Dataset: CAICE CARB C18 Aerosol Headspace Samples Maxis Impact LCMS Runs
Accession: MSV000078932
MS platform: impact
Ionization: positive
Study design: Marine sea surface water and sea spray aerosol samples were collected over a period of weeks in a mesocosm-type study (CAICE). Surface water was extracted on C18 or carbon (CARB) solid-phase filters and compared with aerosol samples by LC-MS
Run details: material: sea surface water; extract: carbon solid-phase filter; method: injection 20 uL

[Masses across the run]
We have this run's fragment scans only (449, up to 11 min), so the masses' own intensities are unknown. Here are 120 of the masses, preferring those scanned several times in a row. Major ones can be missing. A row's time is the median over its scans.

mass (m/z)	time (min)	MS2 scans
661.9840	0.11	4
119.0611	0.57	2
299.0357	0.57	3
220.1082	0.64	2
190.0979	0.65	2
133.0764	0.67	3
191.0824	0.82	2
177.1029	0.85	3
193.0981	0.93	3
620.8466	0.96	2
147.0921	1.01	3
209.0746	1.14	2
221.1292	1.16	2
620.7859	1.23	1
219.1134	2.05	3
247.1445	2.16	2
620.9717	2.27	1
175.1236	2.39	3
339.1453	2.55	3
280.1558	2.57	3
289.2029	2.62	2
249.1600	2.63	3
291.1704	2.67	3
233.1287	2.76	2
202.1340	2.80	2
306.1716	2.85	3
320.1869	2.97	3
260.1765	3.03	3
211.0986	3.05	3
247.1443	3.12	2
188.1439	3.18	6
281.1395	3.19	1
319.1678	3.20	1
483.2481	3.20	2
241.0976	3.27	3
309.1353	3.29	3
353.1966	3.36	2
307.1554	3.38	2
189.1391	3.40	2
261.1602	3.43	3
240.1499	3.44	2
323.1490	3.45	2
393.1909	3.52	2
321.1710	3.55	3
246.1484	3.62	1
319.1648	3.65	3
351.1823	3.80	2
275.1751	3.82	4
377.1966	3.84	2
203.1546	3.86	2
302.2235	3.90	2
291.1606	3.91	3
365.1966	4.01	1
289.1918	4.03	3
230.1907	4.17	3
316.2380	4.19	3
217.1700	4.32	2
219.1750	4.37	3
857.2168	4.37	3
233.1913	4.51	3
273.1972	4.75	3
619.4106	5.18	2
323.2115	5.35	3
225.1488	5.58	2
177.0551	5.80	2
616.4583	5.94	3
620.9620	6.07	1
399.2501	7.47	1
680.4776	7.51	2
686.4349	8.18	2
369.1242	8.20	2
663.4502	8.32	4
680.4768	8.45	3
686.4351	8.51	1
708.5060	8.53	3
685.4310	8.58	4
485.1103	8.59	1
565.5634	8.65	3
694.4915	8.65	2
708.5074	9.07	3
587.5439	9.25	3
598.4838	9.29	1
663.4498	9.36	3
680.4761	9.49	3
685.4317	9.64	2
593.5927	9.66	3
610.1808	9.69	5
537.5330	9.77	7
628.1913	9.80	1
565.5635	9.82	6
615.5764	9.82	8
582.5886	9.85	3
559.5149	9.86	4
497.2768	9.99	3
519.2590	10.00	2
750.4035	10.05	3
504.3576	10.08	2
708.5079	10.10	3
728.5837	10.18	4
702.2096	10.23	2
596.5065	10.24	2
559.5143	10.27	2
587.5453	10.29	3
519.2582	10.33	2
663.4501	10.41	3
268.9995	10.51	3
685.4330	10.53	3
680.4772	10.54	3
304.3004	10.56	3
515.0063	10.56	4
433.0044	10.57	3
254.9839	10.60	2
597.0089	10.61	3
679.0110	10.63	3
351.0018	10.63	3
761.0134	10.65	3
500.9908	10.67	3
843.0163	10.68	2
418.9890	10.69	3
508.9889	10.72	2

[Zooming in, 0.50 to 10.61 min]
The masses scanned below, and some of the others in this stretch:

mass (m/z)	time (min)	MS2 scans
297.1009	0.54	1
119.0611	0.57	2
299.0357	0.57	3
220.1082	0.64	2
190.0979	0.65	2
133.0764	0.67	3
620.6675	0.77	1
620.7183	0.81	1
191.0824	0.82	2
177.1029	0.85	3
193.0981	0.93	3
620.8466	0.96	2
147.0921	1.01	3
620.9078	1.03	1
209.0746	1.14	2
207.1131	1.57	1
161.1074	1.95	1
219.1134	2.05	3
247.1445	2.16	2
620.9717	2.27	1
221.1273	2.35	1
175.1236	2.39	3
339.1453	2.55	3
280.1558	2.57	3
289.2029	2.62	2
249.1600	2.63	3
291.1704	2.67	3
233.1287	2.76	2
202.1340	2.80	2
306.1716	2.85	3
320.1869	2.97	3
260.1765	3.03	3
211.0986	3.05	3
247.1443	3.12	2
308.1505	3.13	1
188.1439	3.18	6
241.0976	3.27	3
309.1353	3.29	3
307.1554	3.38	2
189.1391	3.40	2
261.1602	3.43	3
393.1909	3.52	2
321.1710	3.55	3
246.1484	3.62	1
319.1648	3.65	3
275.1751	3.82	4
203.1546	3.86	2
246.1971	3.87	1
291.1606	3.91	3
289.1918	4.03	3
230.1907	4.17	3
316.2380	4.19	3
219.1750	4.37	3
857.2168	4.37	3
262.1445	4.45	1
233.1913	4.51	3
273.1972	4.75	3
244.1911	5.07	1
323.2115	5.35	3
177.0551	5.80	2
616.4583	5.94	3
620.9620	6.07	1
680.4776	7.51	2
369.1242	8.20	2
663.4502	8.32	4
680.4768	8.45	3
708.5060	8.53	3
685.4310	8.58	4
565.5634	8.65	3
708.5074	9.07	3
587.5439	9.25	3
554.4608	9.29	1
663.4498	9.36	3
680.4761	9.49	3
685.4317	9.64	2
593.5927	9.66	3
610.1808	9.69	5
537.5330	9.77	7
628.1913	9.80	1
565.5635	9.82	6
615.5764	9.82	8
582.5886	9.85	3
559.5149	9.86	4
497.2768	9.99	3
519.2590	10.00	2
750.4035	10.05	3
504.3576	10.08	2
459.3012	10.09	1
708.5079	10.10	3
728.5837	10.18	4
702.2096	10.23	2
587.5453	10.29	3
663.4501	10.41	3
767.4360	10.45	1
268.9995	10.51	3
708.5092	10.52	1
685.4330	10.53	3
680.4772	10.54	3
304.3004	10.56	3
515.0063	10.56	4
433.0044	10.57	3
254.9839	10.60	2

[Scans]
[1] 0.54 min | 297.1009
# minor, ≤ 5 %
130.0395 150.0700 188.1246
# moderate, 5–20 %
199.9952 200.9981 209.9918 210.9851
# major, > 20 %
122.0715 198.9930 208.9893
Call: Formula candidates: C12H17N4O3S+ 0.15. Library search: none.

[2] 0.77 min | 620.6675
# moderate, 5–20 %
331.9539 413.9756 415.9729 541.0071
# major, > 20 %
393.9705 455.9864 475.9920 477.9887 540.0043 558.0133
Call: Likely inorganic or metal-containing ion. Estimated probability 0.80.

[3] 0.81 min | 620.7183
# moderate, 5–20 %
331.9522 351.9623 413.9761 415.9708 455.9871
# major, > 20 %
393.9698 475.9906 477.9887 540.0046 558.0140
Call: Likely inorganic or metal-containing ion. Estimated probability 0.80.

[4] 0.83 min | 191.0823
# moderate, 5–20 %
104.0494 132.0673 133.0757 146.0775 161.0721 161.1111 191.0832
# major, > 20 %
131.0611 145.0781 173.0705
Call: Procodazole, O=C(O)CCc1nc2ccccc2[nH]1; C10H10N2O2, [M+H]+. No standard was run. Estimated probability 0.96. Likely class: Benzimidazoles.
Fragment ions: 104.0494 C7H6N+ loss of C3H5NO2 | 131.0611 C8H7N2+ from *Cc1nc2ccccc2[nH]1 | 133.0757 C8H9N2+ from *Cc1nc2ccccc2[nH]1 | 161.0721 C9H9N2O+ loss of CH2O | 173.0705 C10H9N2O+ loss of H2O | 191.0832 C10H11N2O2+ precursor
Candidates for C10H10N2O2 [M+H]+, with the chance of each: Procodazole, O=C(O)CCc1nc2ccccc2[nH]1 0.96 | none of these 0.04

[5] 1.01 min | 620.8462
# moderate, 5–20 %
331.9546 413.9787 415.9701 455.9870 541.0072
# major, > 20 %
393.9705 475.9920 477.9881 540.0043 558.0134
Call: Likely inorganic or metal-containing ion. Estimated probability 0.80.

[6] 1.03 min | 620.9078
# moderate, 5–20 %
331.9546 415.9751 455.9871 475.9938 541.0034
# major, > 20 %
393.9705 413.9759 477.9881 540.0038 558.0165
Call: Likely inorganic or metal-containing ion. Estimated probability 0.80.

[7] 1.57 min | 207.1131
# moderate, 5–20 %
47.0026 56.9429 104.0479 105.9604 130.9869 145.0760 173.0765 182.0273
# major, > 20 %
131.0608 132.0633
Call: Likely formula C11H14N2O2 ([M+H]+, ion C11H15N2O2+). A better scan would help confirm this. Estimated probability 0.73.
Fragment ions: 104.0479 C7H6N+ loss of C4H9NO2 | 131.0608 C8H7N2+ loss of C3H8O2 | 145.0760 C9H9N2+ loss of C2H6O2

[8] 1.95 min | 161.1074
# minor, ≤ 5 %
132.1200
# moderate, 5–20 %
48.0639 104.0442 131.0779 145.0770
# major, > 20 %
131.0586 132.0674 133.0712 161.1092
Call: Likely formula C10H12N2 ([M+H]+, ion C10H13N2+). Estimated probability 0.97.
Fragment ions: 131.0586 C8H7N2+ loss of C2H6 | 145.0770 C9H9N2+ loss of CH4 | 161.1092 C10H13N2+ precursor
Candidates for C10H12N2 [M+H]+, with the chance of each: 2-propyl-1H-benzimidazole, CCCc1nc2ccccc2[nH]1 0.38 | none of these 0.62

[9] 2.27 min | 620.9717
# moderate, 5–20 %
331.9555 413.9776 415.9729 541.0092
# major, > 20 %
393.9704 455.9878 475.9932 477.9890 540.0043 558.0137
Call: Likely inorganic or metal-containing ion. Estimated probability 0.80.

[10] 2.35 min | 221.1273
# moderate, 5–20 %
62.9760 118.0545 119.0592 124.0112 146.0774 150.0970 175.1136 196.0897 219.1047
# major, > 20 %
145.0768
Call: Formula candidates: C12H17N2O2+ 0.24. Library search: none.

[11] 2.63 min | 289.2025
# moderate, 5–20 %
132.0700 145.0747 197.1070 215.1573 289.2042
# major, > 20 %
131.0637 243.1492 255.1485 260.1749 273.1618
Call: Formula candidates: C16H25N4O+ 0.28. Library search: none.

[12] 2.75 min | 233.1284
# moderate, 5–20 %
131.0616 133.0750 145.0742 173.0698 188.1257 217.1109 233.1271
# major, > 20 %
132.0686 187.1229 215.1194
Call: Likely formula C13H16N2O2 ([M+H]+, ion C13H17N2O2+). Estimated probability 0.95. Likely class: Benzimidazoles.
Fragment ions: 131.0616 C8H7N2+ loss of C5H10O2 | 133.0750 C8H9N2+ loss of C5H8O2 | 145.0742 C9H9N2+ loss of C4H8O2 | 173.0698 C10H9N2O+ loss of C3H8O | 187.1229 C12H15N2+ loss of CH2O2 | 215.1194 C13H15N2O+ loss of H2O | 233.1271 C13H17N2O2+ precursor
Candidates for C13H16N2O2 [M+H]+, with the chance of each: Pirmagrel, O=C(O)CCCCCc1cccc2cncn12 0.29 | 4-(1H-benzimidazol-2-yl)-3,3-dimethylbutanoic acid, CC(C)(CC(=O)O)Cc1nc2ccccc2[nH]1 0.06 | 6-(1H-benzimidazol-2-yl)hexanoic acid, O=C(O)CCCCCc1nc2ccccc2[nH]1 0.06 | none of these 0.59

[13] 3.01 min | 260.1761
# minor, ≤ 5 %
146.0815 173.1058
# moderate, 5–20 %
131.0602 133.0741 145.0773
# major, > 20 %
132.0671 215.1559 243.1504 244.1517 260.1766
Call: Likely formula C15H21N3O ([M+H]+, ion C15H22N3O+). Estimated probability 0.98.
Fragment ions: 131.0602 C8H7N2+ loss of C7H15NO | 145.0773 C9H9N2+ loss of C6H13NO | 173.1058 C11H13N2+ loss of C4H9NO | 215.1559 C14H19N2+ loss of CH3NO | 243.1504 C15H19N2O+ loss of NH3 | 260.1766 C15H22N3O+ precursor
Candidates for C15H21N3O [M+H]+, with the chance of each: NC(=O)CCCCCCCc1nc2ccccc2[nH]1 (in silico) 0.18 | none of these 0.82

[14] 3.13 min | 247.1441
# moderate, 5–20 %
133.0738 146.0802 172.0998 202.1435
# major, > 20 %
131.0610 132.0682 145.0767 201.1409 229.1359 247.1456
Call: Composition C14H19N2O2+; not identified further. Estimated probability 1.00. Likely class: Benzimidazoles.
Fragment ions: 131.0610 C8H7N2+ loss of C6H12O2 | 145.0767 C9H9N2+ loss of C5H10O2 | 201.1409 C13H17N2+ loss of CH2O2 | 229.1359 C14H17N2O+ loss of H2O | 247.1456 C14H19N2O2+ precursor

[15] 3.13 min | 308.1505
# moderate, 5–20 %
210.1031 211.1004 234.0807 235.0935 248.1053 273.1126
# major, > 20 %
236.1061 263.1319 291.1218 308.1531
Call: Neutral losses: H2O + NH3 to 273.1126, CH3NO to 263.1319. Formula: undetermined. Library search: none.

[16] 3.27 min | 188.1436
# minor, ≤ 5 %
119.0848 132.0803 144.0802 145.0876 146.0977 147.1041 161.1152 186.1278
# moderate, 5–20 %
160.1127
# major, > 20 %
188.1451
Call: Likely formula C13H17N ([M+H]+, ion C13H18N+). Estimated probability 0.98.
Fragment ions: 119.0848 C9H11+ loss of C4H7N | 132.0803 C9H10N+ loss of C4H8 | 144.0802 C10H10N+ loss of C3H8 | 146.0977 C10H12N+ loss of C3H6 | 160.1127 C11H14N+ loss of C2H4 | 188.1451 C13H18N+ precursor
Candidates for C13H17N [M+H]+, with the chance of each: 9-methyl-2,3,5,6,7,8-hexahydro-1H-cyclopenta[b]quinoline, Cc1c2c(nc3c1CCC3)CCCC2 0.13 | 1,2,3,4,5,6,7,8-octahydroacridine, c1c2c(nc3c1CCCC3)CCCC2 0.13 | 7-methyl-1-azatricyclo[7.3.1.05,13]trideca-5,7,9(13)-triene, Cc1cc2c3c(c1)CCCN3CCC2 0.05 | none of these 0.69

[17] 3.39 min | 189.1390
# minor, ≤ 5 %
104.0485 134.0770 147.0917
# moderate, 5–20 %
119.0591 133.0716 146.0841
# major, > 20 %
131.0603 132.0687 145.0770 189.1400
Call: Likely formula C12H16N2 ([M+H]+, ion C12H17N2+). Estimated probability 0.98.
Fragment ions: 119.0591 C7H7N2+ loss of C5H10 | 131.0603 C8H7N2+ loss of C4H10 | 145.0770 C9H9N2+ loss of C3H8
Candidates for C12H16N2 [M+H]+, with the chance of each: 2-pentyl-1H-benzimidazole, CCCCCc1nc2ccccc2[nH]1 0.30 | 2-(3-methylbutyl)-1H-benzimidazole, CC(C)CCc1nc2ccccc2[nH]1 0.06 | none of these 0.64

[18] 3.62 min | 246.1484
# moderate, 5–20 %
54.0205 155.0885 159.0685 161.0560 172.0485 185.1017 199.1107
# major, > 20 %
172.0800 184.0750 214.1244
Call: Ion formula probably C15H20NO2+. Estimated probability 0.82.
Fragment ions: 184.0750 C12H10NO+ | 199.1107 C14H15O+ loss of CH5NO | 214.1244 C14H16NO+ loss of CH4O

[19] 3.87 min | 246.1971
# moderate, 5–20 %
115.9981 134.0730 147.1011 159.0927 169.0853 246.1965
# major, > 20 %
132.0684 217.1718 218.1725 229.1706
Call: Neutral losses: NH3 to 229.1706. Formula candidates: C15H24N3+ 0.64. If right, neutral C15H23N3, [M+H]+. Assuming C15H24N3+: fragment formulas: 229.1706 C15H21N2+, 217.1718 C14H21N2+, 159.0927 C10H11N2+, 134.0730 C7H8N3+. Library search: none.

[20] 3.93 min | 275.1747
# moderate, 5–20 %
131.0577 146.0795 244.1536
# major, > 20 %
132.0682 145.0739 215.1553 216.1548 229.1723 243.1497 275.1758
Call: Ion formula probably C16H23N2O2+. A better scan would help confirm this. Estimated probability 0.72.
Fragment ions: 215.1553 C14H19N2+ loss of C2H4O2 | 229.1723 C15H21N2+ loss of CH2O2 | 243.1497 C15H19N2O+ loss of CH4O | 275.1758 C16H23N2O2+ precursor

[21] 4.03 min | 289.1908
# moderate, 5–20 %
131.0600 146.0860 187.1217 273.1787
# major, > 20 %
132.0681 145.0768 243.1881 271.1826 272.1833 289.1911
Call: Likely formula C17H24N2O2 ([M+H]+, ion C17H25N2O2+). Estimated probability 0.93.
Fragment ions: 131.0600 C8H7N2+ loss of C9H18O2 | 145.0768 C9H9N2+ loss of C8H16O2 | 187.1217 C12H15N2+ loss of C5H10O2 | 243.1881 C16H23N2+ loss of CH2O2 | 271.1826 C17H23N2O+ loss of H2O | 289.1911 C17H25N2O2+ precursor
Candidates for C17H24N2O2 [M+H]+, with the chance of each: O=C(O)CCCCCCCCCc1nc2ccccc2[nH]1 (in silico) 0.19 | none of these 0.81

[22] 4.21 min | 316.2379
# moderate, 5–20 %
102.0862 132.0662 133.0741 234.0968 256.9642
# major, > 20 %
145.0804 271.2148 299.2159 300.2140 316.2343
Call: Composition C19H30N3O+; not identified further. A better scan would help confirm this.

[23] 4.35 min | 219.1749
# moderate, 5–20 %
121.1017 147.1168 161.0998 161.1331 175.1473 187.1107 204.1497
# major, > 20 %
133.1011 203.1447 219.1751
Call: Composition C15H23O+; not identified further. Estimated probability 1.00. Likely class: Benzene and substituted derivatives.
Fragment ions: 121.1017 C9H13+ loss of C6H10O | 133.1011 C10H13+ loss of C5H10O | 147.1168 C11H15+ loss of C4H8O | 161.1331 C12H17+ loss of C3H6O | 175.1473 C13H19+ loss of C2H4O | 203.1447 C14H19O+ loss of CH4 | 219.1751 C15H23O+ precursor

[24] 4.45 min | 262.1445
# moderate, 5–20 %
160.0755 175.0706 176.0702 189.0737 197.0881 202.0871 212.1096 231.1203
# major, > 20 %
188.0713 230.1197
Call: Ion formula probably C15H20NO3+. Estimated probability 0.59.
Fragment ions: 160.0755 C10H10NO+ loss of C5H10O2 | 176.0702 C10H10NO2+ loss of C5H10O | 188.0713 C11H10NO2+ loss of C4H10O | 202.0871 C12H12NO2+ loss of C3H8O | 230.1197 C14H16NO2+ loss of CH4O

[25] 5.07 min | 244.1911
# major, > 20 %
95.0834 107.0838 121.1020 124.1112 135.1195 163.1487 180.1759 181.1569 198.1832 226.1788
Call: Likely formula C13H25NO3 ([M+H]+, ion C13H26NO3+). Estimated probability 0.96.
Fragment ions: 107.0838 C8H11+ | 121.1020 C9H13+ | 124.1112 C8H14N+ loss of C5H12O3 | 163.1487 C12H19+ | 180.1759 C12H22N+ loss of CH2O2 + H2O | 181.1569 C12H21O+ loss of CH5NO2 | 198.1832 C12H24NO+ loss of CH2O2 | 226.1788 C13H24NO2+ loss of H2O
Candidates for C13H25NO3 [M+H]+, with the chance of each: 13-amino-13-oxotridecanoic acid, NC(=O)CCCCCCCCCCCC(=O)O (in silico) 0.18 | 12-(methylamino)-12-oxododecanoic acid, CNC(=O)CCCCCCCCCCC(=O)O 0.03 | none of these 0.79

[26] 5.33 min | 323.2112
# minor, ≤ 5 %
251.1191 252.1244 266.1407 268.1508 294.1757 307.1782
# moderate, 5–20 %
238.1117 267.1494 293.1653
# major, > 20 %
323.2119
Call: Likely formula C21H26N2O ([M+H]+, ion C21H27N2O+). Estimated probability 0.94.
Fragment ions: 251.1191 C16H15N2O+ loss of C5H12 | 267.1494 C17H19N2O+ loss of C4H8 | 293.1653 C19H21N2O+ loss of C2H6 | 307.1782 C20H23N2O+ loss of CH4 | 323.2119 C21H27N2O+ precursor
Candidates for C21H26N2O [M+H]+, with the chance of each: 4-(1H-benzimidazol-2-yl)-2,6-ditert-butylphenol, CC(C)(C)c1cc(-c2nc3ccccc3[nH]2)cc(C(C)(C)C)c1O 0.48 | 2-(1H-benzimidazol-2-yl)-4,6-ditert-butylphenol, CC(C)(C)c1cc(-c2nc3ccccc3[nH]2)c(O)c(C(C)(C)C)c1 0.04 | none of these 0.48

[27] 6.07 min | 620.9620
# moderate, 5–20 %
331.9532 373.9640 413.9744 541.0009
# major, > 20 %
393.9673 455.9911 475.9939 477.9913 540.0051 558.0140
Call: Likely inorganic or metal-containing ion. Estimated probability 0.80.

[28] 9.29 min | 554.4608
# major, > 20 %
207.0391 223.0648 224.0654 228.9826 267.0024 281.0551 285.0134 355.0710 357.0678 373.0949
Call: Likely siloxane background ion. A better scan would help confirm this. Estimated probability 0.92.

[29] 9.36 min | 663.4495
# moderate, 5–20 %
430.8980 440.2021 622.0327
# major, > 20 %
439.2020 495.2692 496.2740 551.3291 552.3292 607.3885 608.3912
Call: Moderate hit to Tris(2,4-di-tert-butylphenyl)phosphate, CC(C)(C)c1ccc(OP(=O)(Oc2ccc(C(C)(C)C)cc2C(C)(C)C)Oc2ccc(C(C)(C)C)cc2C(C)(C)C)c(C(C)(C)C)c1; C42H63O4P as [M+H]+. The formula is firmer than the structure.
Fragment ions: 439.2020 C26H32O4P+ | 495.2692 C30H40O4P+ loss of C12H24 | 551.3291 C34H48O4P+ loss of C8H16 | 607.3885 C38H56O4P+ loss of C4H8

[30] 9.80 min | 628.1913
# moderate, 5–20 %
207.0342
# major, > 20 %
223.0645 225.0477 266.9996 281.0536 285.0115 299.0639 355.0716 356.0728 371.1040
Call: Level 4: C27H34NO16+.
Fragment ions: 266.9996 C7H7O11+

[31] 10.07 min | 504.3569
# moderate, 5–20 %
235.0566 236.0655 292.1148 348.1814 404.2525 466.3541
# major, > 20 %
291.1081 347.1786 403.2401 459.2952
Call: Ion formula probably C32H46N3O2+. Estimated probability 0.59.
Fragment ions: 347.1786 C22H23N2O2+ loss of C10H23N | 403.2401 C26H31N2O2+ loss of C6H15N | 459.2952 C30H39N2O2+ loss of C2H7N

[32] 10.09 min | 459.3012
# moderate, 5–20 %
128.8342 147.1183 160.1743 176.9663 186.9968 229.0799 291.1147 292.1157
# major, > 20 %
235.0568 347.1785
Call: Ion formula probably C30H39N2O2+. This ion alone may not settle the call. Estimated probability 0.51.
Fragment ions: 147.1183 C11H15+ | 291.1147 C18H15N2O2+ loss of C12H24 | 347.1785 C22H23N2O2+ loss of C8H16

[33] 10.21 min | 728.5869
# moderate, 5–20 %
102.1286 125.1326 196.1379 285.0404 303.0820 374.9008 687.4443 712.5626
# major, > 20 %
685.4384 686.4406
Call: Fragments with one fitting formula: 125.1326 C9H17+, 102.1286 C6H16N+. Formula: undetermined. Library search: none.

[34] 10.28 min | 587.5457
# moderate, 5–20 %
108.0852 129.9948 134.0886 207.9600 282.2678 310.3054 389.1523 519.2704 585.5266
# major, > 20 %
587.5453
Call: Ion formula probably C36H72N2NaO2+. This ion alone may not settle the call.

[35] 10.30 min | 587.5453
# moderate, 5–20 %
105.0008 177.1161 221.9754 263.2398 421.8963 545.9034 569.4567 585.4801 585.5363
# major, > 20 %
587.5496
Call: Composition C36H72N2NaO2+; not identified further. This ion alone may not settle the call.

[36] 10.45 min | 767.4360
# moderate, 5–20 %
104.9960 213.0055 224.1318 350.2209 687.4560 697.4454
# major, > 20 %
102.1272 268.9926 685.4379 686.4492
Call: Fragments with one fitting formula: 102.1272 C6H16N+. Formula: undetermined. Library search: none.

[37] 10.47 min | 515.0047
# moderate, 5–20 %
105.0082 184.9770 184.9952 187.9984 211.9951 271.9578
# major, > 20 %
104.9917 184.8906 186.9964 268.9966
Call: Formula candidates: C18H25BrKN2O4S2+ 0.36. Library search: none.

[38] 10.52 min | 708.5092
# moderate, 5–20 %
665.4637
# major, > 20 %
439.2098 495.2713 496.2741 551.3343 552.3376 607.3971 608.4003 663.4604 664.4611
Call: Neutral losses: C2H7N to 663.4604. Formula candidates: C37H75NO9P+ 0.08. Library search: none.

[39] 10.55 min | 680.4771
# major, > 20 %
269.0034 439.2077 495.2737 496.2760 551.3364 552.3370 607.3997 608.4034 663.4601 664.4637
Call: Ion formula probably C42H67NO4P+. Some main peaks are unassigned, so the spectrum may be mixed.

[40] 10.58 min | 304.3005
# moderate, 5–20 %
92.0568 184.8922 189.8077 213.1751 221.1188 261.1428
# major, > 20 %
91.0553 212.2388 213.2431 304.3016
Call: Composition C21H38N+; not identified further. A better scan would help confirm this. Estimated probability 0.94.
Fragment ions: 91.0553 C7H7+ | 212.2388 C14H30N+ loss of C7H8 | 304.3016 C21H38N+ precursor

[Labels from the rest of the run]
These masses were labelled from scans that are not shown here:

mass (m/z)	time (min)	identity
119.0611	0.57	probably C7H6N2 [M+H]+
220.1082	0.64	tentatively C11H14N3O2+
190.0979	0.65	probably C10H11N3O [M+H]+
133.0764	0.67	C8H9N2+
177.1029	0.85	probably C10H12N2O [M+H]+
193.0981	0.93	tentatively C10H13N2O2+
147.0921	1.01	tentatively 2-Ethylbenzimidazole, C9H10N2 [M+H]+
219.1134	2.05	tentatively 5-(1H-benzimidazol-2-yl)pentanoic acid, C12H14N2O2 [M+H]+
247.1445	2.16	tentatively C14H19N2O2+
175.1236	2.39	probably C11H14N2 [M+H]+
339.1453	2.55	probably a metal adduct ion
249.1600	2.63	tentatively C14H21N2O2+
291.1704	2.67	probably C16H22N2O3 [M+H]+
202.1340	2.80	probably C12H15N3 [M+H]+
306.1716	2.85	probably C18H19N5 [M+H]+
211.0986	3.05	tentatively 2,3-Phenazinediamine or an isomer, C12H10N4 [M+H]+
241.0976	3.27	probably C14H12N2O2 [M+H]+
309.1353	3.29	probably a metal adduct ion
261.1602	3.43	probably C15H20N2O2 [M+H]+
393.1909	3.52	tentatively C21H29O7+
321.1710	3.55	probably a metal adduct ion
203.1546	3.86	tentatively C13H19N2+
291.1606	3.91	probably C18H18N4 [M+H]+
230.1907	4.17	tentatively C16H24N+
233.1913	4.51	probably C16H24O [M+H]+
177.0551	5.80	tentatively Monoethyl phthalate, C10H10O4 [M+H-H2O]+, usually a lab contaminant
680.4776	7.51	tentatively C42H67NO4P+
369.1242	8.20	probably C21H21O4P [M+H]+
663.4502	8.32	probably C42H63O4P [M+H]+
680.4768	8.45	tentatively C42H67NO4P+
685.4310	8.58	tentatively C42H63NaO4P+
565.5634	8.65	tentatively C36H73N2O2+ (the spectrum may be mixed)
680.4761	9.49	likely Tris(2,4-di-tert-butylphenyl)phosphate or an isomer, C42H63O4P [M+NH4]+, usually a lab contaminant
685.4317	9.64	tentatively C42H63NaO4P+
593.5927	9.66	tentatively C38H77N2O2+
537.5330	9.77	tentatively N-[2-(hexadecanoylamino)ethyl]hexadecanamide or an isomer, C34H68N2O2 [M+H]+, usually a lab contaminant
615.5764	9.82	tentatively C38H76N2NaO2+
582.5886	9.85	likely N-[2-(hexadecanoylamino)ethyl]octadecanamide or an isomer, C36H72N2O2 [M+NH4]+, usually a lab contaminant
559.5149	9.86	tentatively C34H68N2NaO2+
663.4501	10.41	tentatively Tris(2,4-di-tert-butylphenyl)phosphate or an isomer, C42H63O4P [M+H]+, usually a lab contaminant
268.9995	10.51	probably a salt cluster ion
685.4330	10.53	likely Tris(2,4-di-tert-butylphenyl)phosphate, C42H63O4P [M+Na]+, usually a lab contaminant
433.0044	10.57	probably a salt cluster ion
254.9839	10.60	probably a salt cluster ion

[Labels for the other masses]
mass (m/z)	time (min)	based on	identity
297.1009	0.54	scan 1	not assigned
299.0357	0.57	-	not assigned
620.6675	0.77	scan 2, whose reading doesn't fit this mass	not assigned
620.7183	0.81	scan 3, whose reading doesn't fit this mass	not assigned
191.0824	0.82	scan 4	Procodazole, C10H10N2O2 [M+H]+
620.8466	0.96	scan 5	probably an inorganic or metal-containing ion
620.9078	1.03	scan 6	probably an inorganic or metal-containing ion
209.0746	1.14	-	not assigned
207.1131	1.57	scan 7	probably C11H14N2O2 [M+H]+
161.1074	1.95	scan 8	probably C10H12N2 [M+H]+
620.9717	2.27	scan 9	probably an inorganic or metal-containing ion
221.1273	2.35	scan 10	not assigned
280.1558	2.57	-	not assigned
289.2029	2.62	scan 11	not assigned
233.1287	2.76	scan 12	probably C13H16N2O2 [M+H]+
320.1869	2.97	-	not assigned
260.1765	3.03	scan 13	probably C15H21N3O [M+H]+
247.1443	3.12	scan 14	C14H19N2O2+
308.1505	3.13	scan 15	not assigned
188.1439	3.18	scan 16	probably C13H17N [M+H]+
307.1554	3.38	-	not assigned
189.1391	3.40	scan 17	probably C12H16N2 [M+H]+
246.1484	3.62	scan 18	tentatively C15H20NO2+
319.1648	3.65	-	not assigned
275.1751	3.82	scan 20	tentatively C16H23N2O2+
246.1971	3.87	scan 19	not assigned
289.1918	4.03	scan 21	probably C17H24N2O2 [M+H]+
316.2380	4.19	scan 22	probably C19H30N3O+
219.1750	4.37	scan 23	C15H23O+
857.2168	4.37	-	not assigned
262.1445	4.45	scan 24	tentatively C15H20NO3+
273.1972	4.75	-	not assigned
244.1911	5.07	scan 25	probably C13H25NO3 [M+H]+
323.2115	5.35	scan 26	probably C21H26N2O [M+H]+
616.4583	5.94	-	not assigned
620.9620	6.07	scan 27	probably an inorganic or metal-containing ion
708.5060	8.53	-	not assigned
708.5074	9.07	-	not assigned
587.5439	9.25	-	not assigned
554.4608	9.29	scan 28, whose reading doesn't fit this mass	not assigned
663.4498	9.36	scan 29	tentatively Tris(2,4-di-tert-butylphenyl)phosphate or an isomer, C42H63O4P [M+H]+, usually a lab contaminant
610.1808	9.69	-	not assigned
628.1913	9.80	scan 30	C27H34NO16+
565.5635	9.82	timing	probably [M+H]+ of the molecule that gives 582.5886 (likely N-[2-(hexadecanoylamino)ethyl]octadecanamide or an isomer), usually a lab contaminant
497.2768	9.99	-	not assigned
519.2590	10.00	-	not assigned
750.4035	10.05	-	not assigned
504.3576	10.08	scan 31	tentatively C32H46N3O2+
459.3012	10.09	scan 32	tentatively C30H39N2O2+
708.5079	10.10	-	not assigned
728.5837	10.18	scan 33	not assigned
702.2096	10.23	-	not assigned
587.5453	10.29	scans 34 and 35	tentatively C36H72N2NaO2+
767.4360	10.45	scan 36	not assigned
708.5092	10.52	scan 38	not assigned
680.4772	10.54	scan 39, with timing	probably [M+NH4]+ of the molecule that gives 685.4330 (likely Tris(2,4-di-tert-butylphenyl)phosphate), usually a lab contaminant
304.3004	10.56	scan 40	probably C21H38N+
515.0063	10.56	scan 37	not assigned

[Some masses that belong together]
- At 9.85 min, 2 masses probably come from one molecule, likely N-[2-(hexadecanoylamino)ethyl]octadecanamide or an isomer (C36H72N2O2), usually a lab contaminant: 582.5886 [M+NH4]+ and 565.5635 [M+H]+.
- At 10.53 min, 2 masses probably come from one molecule, likely Tris(2,4-di-tert-butylphenyl)phosphate (C42H63O4P), usually a lab contaminant: 685.4330 [M+Na]+ and 680.4772 [M+NH4]+.